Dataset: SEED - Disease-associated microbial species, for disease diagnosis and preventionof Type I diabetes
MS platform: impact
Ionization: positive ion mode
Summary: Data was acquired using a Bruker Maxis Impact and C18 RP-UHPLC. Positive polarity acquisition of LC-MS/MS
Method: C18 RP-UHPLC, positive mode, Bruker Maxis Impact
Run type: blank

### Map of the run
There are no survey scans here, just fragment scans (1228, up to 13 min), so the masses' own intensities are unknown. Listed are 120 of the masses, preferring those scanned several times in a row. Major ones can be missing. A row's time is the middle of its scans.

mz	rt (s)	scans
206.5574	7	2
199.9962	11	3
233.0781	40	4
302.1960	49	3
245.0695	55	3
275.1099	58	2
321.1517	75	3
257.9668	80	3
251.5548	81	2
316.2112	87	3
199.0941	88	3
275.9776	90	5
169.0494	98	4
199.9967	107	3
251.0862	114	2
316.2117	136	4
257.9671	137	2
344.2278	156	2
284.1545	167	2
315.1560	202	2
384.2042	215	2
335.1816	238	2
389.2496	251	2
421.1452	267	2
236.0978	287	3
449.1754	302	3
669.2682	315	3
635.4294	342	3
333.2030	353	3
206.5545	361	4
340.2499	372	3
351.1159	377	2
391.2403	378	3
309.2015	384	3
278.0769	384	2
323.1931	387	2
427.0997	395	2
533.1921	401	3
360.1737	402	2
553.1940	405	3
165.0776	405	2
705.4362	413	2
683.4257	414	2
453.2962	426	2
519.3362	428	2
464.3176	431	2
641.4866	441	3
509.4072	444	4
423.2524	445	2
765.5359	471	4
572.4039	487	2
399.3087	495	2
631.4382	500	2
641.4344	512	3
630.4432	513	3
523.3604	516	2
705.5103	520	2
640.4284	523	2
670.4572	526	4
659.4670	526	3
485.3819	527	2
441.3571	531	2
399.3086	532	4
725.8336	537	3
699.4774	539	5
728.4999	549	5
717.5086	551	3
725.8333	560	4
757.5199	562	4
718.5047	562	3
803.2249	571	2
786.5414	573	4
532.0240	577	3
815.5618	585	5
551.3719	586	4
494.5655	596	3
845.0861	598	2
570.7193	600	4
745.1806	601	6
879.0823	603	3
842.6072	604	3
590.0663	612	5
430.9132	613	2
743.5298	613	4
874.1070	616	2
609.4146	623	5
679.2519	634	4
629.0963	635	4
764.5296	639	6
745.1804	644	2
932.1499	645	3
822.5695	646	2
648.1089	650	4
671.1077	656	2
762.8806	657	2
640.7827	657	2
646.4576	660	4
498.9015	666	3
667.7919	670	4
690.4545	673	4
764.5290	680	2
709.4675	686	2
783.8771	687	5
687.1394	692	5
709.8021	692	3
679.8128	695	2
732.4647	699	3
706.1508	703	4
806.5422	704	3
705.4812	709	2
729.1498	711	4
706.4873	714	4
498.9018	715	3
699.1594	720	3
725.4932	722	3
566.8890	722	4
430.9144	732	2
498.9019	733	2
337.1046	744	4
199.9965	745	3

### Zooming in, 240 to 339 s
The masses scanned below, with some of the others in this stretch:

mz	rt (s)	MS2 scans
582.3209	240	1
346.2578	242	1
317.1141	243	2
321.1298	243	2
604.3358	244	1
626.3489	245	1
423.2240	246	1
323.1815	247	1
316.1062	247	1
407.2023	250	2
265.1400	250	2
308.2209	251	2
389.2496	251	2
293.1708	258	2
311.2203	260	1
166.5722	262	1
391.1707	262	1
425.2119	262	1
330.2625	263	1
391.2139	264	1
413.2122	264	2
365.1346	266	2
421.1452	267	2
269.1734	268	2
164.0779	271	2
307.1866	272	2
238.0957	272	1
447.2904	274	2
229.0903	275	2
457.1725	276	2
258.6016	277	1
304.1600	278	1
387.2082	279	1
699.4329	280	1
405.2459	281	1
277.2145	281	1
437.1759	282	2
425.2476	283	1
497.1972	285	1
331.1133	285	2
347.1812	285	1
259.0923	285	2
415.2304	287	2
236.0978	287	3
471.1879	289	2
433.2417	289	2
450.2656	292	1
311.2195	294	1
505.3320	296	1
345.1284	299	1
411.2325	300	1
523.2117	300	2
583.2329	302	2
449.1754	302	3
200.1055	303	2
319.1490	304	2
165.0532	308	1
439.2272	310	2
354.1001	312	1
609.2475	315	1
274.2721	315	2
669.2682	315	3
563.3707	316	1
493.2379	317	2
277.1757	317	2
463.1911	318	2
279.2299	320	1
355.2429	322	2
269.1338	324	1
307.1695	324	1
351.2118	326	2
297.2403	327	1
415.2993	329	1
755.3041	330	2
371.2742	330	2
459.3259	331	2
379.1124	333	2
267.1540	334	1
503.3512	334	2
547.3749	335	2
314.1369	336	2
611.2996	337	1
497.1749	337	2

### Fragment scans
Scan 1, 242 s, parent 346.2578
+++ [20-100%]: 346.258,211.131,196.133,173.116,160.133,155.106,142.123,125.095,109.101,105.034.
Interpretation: Ion C18H36NO5+, likely [M+H]+ of C18H35NO5; structure open. Confidence 0.85.
Peaks: 346.258 C18H36NO5+ precursor; 173.116 C9H17O3+; 160.133 C8H18NO2+; 155.106 C9H15O2+; 142.123 C8H16NO+; 125.095 C8H13O+; 109.101 C8H13+; 105.034 C7H5O+

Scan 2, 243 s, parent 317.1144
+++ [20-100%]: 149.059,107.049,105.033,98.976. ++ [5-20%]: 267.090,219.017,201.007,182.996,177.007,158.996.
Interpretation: Ion C15H22ClO5+, likely [M+H]+ of C15H21ClO5; structure open. Confidence 0.84.
Peaks: 149.059 C9H9O2+; 107.049 C7H7O+; 105.033 C7H5O+
Candidates for C15H21ClO5 [M+H]+, with the chance of each: 2-[2-[2-(2-chloroethoxy)ethoxy]ethoxy]ethyl benzoate, O=C(OCCOCCOCCOCCCl)c1ccccc1 (in silico) (0.13); not listed (0.87)

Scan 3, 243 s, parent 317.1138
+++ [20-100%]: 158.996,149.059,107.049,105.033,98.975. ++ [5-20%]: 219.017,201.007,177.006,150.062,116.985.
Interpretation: Ion C15H22ClO5+, likely [M+H]+ of C15H21ClO5; structure open. Confidence 0.83.
Peaks: 149.059 C9H9O2+; 107.049 C7H7O+; 105.033 C7H5O+
Candidates for C15H21ClO5 [M+H]+, with the chance of each: 2-[2-[2-(2-chloroethoxy)ethoxy]ethoxy]ethyl benzoate, O=C(OCCOCCOCCOCCCl)c1ccccc1 (in silico) (0.13); not listed (0.87)

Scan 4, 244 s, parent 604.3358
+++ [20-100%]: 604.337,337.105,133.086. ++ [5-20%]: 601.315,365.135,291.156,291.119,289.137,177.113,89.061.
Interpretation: By mass alone: 89.061 C4H9O2+. Formula: undetermined. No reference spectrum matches.

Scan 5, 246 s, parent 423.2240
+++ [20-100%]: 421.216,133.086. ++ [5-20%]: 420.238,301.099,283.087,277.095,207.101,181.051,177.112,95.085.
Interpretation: Candidate ion formulas, none certain: C25H31N2O4+ 0.09. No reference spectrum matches.

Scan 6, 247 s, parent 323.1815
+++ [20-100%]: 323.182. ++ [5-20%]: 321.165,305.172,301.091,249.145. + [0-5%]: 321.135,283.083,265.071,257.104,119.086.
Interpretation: Losses from the precursor: H2O to 305.172. Candidate ion formulas, none certain: C13H27N2O7+ 0.50. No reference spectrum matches.

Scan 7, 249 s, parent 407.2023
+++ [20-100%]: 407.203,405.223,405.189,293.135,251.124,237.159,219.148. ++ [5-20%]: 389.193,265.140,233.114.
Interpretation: Ion C20H32NaO7+, likely [M+Na]+ of C20H32O7; structure open.

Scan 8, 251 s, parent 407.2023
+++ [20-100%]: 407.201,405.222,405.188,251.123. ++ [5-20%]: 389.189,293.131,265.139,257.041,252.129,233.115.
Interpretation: Ion formula probably C20H32NaO7+.

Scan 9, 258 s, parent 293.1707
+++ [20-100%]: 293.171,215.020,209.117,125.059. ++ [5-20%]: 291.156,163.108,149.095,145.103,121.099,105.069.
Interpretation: Formula: undetermined. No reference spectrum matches.

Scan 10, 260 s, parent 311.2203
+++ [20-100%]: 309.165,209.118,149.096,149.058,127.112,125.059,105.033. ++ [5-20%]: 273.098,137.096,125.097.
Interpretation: Ion formula probably C18H31O4+. Confidence 0.59.
Peaks: 209.118 C12H17O3+; 149.096 C10H13O+; 137.096 C9H13O+; 127.112 C8H15O+; 125.097 C8H13O+; 125.059 C7H9O2+; 105.033 C7H5O+

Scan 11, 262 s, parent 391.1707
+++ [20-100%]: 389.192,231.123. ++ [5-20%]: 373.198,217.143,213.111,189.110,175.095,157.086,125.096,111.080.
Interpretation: Formula: undetermined. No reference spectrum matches.

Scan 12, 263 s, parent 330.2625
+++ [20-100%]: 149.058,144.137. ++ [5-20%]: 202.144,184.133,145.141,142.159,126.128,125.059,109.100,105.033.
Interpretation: Ion formula probably C18H36NO4+. Confidence 0.50.
Peaks: 202.144 C10H20NO3+; 184.133 C10H18NO2+; 149.058 C9H9O2+; 144.137 C8H18NO+; 142.159 C9H20N+; 126.128 C8H16N+; 125.059 C7H9O2+; 109.100 C8H13+; 105.033 C7H5O+

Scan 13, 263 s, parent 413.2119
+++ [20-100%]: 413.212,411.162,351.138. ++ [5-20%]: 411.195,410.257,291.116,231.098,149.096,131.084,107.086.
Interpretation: Ion formula probably C19H34NaO8+.
Peaks: 413.212 C19H34NaO8+ precursor; 149.096 C10H13O+; 107.086 C8H11+

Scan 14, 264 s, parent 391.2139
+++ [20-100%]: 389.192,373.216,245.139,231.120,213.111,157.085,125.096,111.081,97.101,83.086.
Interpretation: Ion formula probably C20H32NaO6+. Confidence 0.72.
Peaks: 125.096 C8H13O+; 111.081 C7H11O+; 97.101 C7H13+; 83.086 C6H11+

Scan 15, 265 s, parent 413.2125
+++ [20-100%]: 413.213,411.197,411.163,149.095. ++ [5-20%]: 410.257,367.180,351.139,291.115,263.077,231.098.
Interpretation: Ion formula probably C19H34NaO8+. This ion alone may not settle the call.

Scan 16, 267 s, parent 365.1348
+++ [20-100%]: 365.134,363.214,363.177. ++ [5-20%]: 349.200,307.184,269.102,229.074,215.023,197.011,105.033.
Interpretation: Ion formula probably C20H22NaO5+. This ion alone may not settle the call.

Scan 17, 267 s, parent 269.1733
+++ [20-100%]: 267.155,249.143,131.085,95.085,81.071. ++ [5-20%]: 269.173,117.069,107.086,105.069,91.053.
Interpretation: Ion formula probably C15H25O4+. This scan alone may not settle the call. Confidence 0.75.
Peaks: 269.173 C15H25O4+ precursor; 131.085 C10H11+; 117.069 C9H9+; 107.086 C8H11+; 105.069 C8H9+; 95.085 C7H11+; 91.053 C7H7+; 81.071 C6H9+

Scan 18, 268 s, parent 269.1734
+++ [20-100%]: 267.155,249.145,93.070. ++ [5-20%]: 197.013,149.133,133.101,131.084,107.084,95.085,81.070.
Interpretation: Ion formula probably C15H25O4+. This scan alone may not settle the call. Some main peaks are unassigned, so the spectrum may be mixed.

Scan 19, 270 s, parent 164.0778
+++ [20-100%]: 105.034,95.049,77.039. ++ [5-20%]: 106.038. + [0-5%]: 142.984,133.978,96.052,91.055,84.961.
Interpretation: Composition C10H11O2+; not identified further. What was isolated is the M+1 isotope of that ion. Confidence 0.92.

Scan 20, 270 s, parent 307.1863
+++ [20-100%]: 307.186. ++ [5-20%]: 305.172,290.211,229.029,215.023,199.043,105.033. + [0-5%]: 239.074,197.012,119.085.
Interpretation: Formula: undetermined. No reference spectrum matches.

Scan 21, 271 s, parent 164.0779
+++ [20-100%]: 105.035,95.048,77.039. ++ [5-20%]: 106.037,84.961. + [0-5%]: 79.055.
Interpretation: Composition C10H11O2+; not identified further. What was isolated is the M+1 isotope of that ion. Confidence 0.91.

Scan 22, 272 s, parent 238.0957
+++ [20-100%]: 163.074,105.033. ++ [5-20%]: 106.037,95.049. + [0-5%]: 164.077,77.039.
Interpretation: Ion C14H12N3O+, likely [M+H]+ of C14H11N3O; structure open. Confidence 0.95.
Peaks: 105.033 C7H5O+; 95.049 C6H7O+

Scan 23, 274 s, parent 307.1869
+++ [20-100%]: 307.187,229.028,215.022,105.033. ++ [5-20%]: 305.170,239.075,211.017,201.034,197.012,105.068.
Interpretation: Formula: undetermined. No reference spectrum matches.

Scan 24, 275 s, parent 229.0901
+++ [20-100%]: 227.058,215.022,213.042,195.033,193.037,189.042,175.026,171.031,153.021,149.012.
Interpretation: Formula: undetermined. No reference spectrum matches.

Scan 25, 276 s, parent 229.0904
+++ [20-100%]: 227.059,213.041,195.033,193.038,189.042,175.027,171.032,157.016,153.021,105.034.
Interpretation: Formula: undetermined. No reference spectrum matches.

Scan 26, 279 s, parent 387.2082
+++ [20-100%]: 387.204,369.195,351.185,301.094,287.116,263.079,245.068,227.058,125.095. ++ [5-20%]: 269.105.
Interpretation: Losses from the precursor: H2O to 369.195, 2 H2O to 351.185. Candidate ion formulas, none certain: C16H37O6P2+ 0.27. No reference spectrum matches.

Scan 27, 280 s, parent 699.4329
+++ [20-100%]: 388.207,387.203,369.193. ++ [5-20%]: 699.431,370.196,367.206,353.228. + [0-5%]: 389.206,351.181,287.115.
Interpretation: Candidate ion formulas, none certain: C37H63O12+ 0.20. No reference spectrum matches.

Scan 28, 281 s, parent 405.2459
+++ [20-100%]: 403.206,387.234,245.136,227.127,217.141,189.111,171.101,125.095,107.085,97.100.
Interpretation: Ion formula probably C20H37O8+.
Peaks: 387.234 C20H35O7+ (H2O lost); 245.136 C12H21O5+; 227.127 C12H19O4+; 217.141 C11H21O4+; 189.111 C9H17O4+; 171.101 C9H15O3+; 125.095 C8H13O+; 107.085 C8H11+; 97.100 C7H13+

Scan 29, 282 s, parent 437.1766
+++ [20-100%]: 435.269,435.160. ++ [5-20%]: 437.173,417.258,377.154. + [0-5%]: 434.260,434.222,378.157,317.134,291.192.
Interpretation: Ion C20H30NaO9+, likely [M+Na]+ of C20H30O9; structure open.

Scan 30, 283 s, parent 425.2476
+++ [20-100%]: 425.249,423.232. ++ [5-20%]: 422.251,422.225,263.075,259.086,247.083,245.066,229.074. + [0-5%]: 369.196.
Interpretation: Formula: undetermined. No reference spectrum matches.

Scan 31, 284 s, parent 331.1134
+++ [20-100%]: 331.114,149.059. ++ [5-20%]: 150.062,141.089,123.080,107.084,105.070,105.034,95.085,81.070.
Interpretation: Ion C16H20NaO6+, likely [M+Na]+ of C16H20O6; structure open. This scan alone may not settle the call. Confidence 0.75.
Peaks: 331.114 C16H20NaO6+ precursor; 141.089 C6H14NaO2+; 123.080 C8H11O+; 105.070 C8H9+; 105.034 C7H5O+; 81.070 C6H9+
Candidates for C16H20O6 [M+Na]+, with the chance of each: 2-[2-(2-prop-2-enoyloxyethoxy)ethoxy]ethyl benzoate, C=CC(=O)OCCOCCOCCOC(=O)c1ccccc1 (0.07); CCOC(=O)CC1(C2(c3ccccc3)OCCO2)OCCO1 (0.06); not listed (0.87)

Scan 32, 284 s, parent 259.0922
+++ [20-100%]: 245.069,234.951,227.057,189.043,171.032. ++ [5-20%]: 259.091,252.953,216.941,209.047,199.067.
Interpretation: Likely metal adduct ion. Confidence 0.61.

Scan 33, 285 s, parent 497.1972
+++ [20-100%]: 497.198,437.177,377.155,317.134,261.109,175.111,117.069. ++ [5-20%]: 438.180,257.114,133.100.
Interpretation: Likely metal adduct ion. Confidence 0.51.

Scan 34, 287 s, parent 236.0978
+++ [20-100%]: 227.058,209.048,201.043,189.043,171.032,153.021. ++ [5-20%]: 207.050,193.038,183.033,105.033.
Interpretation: Reads as calcium adduct ion (CaC11H18NO2+). Confidence 0.69.

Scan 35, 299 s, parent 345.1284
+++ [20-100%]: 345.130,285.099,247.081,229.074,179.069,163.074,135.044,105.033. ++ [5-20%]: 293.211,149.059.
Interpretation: Candidate ion formulas, none certain: C14H21N2O8+ 0.15. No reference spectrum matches.

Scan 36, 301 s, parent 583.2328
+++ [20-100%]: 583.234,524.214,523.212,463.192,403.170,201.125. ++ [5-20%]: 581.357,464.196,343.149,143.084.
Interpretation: Ion formula probably C26H40NaO13+. Confidence 0.58.
Peaks: 583.234 C26H40NaO13+ precursor; 523.212 C24H36NaO11+ (C2H4O2 lost); 403.170 C20H28NaO7+; 343.149 C18H24NaO5+; 201.125 C12H18NaO+

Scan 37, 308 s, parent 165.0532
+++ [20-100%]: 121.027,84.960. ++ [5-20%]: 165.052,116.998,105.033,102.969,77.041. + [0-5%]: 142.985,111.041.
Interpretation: Composition C9H9O3+; not identified further. This scan alone may not settle the call. Confidence 0.95.
Peaks: 121.027 C7H5O2+ (C2H4O lost); 105.033 C7H5O+ (C2H4O2 lost)

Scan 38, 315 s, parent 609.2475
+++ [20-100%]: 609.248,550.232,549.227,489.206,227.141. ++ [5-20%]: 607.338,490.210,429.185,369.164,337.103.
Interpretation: Ion C28H42NaO13+, likely [M+Na]+ of C28H42O13; structure open. Confidence 0.95.
Peaks: 609.248 C28H42NaO13+ precursor; 549.227 C26H38NaO11+ (C2H4O2 lost); 489.206 C24H34NaO9+; 429.185 C22H30NaO7+; 369.164 C20H26NaO5+

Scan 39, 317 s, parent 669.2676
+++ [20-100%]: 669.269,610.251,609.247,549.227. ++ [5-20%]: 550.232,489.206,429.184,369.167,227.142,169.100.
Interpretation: Ion formula probably C30H46NaO15+. This scan alone may not settle the call. Confidence 0.69.
Peaks: 669.269 C30H46NaO15+ precursor; 609.247 C28H42NaO13+ (C2H4O2 lost); 489.206 C24H34NaO9+; 429.184 C22H30NaO7+; 369.167 C20H26NaO5+

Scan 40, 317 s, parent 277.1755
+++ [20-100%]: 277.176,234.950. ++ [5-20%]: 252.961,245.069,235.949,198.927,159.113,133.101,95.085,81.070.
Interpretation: Ion formula probably C15H26NaO3+. This scan alone may not settle the call.

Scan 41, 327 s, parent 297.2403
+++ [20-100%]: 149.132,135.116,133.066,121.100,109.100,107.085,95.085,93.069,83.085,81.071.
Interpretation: Tentatively the lipid FA 18:2;O (C18H32O3, [M+H]+). Confidence 0.54.
Peaks: 149.132 C11H17+; 135.116 C10H15+; 133.066 C9H9O+; 121.100 C9H13+; 109.100 C8H13+; 107.085 C8H11+; 95.085 C7H11+; 93.069 C7H9+; 83.085 C6H11+; 81.071 C6H9+

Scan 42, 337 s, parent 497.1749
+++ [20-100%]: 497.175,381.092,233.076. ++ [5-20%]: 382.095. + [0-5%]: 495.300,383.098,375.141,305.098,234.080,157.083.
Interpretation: Ion C25H30NaO9+, likely [M+Na]+ of C25H30O9; structure open. Confidence 0.92. Class: Benzene and substituted derivatives.
Peaks: 497.175 C25H30NaO9+ precursor; 381.092 C19H18NaO7+; 305.098 C14H18NaO6+; 233.076 C11H14NaO4+; 157.083 C6H14NaO3+

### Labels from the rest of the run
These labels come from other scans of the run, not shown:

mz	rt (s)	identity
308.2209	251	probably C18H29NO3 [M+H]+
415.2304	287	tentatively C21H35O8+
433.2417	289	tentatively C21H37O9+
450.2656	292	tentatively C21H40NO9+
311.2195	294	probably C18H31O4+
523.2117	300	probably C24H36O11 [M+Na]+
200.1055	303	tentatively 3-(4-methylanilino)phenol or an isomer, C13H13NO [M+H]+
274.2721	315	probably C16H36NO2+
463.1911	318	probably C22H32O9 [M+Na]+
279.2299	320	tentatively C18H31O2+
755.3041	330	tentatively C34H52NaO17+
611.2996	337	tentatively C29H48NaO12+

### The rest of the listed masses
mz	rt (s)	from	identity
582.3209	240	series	probably an ethoxylated polymer, in a series with steps of C2H4O
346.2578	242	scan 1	probably C18H35NO5 [M+H]+
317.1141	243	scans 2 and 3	probably C15H21ClO5 [M+H]+
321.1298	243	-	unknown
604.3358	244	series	probably an ethoxylated polymer, in a series with steps of C2H4O
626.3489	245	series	probably an ethoxylated polymer, in a series with steps of C2H4O
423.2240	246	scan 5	unknown
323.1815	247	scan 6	unknown
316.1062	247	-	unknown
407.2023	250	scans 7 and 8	probably C20H32O7 [M+Na]+
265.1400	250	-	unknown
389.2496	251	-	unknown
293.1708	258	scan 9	unknown
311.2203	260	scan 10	tentatively C18H31O4+
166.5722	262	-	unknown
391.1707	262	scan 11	unknown
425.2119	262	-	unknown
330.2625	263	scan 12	tentatively C18H36NO4+
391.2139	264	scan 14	tentatively C20H32NaO6+
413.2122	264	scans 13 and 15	tentatively C19H34NaO8+
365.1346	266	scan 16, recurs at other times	tentatively C20H22NaO5+ (perhaps background, or a peak's tail)
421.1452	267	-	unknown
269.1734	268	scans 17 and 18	tentatively C15H25O4+
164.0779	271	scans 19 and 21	perhaps an isotope peak of C10H11O2+
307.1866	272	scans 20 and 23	unknown
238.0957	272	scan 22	probably C14H11N3O [M+H]+
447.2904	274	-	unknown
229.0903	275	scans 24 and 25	unknown
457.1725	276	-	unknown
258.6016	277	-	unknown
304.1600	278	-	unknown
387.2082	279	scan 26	unknown
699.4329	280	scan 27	unknown
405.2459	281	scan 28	tentatively C20H37O8+
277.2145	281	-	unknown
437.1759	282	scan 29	probably C20H30O9 [M+Na]+
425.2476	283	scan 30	unknown
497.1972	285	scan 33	probably a metal adduct ion
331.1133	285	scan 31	probably C16H20O6 [M+Na]+
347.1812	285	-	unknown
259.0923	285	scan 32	probably a metal adduct ion
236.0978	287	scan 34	probably a calcium adduct ion
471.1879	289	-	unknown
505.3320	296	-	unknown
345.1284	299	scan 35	unknown
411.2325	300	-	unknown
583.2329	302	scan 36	tentatively C26H40NaO13+
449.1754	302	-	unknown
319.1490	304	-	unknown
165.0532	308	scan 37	probably C9H9O3+
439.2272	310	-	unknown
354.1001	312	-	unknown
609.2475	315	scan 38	probably C28H42O13 [M+Na]+
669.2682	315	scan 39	tentatively C30H46NaO15+
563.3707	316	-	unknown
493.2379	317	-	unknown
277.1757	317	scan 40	tentatively C15H26NaO3+
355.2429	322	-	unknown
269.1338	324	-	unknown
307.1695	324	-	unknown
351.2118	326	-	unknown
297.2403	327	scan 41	tentatively FA 18:2;O, C18H32O3 [M+H]+
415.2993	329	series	probably an ethoxylated polymer, in a series with steps of C2H4O
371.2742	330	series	probably an ethoxylated polymer, in a series with steps of C2H4O
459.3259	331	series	probably an ethoxylated polymer, in a series with steps of C2H4O
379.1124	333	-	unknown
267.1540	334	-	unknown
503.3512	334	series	probably an ethoxylated polymer, in a series with steps of C2H4O
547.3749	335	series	probably an ethoxylated polymer, in a series with steps of C2H4O
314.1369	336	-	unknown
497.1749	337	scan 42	probably C25H30O9 [M+Na]+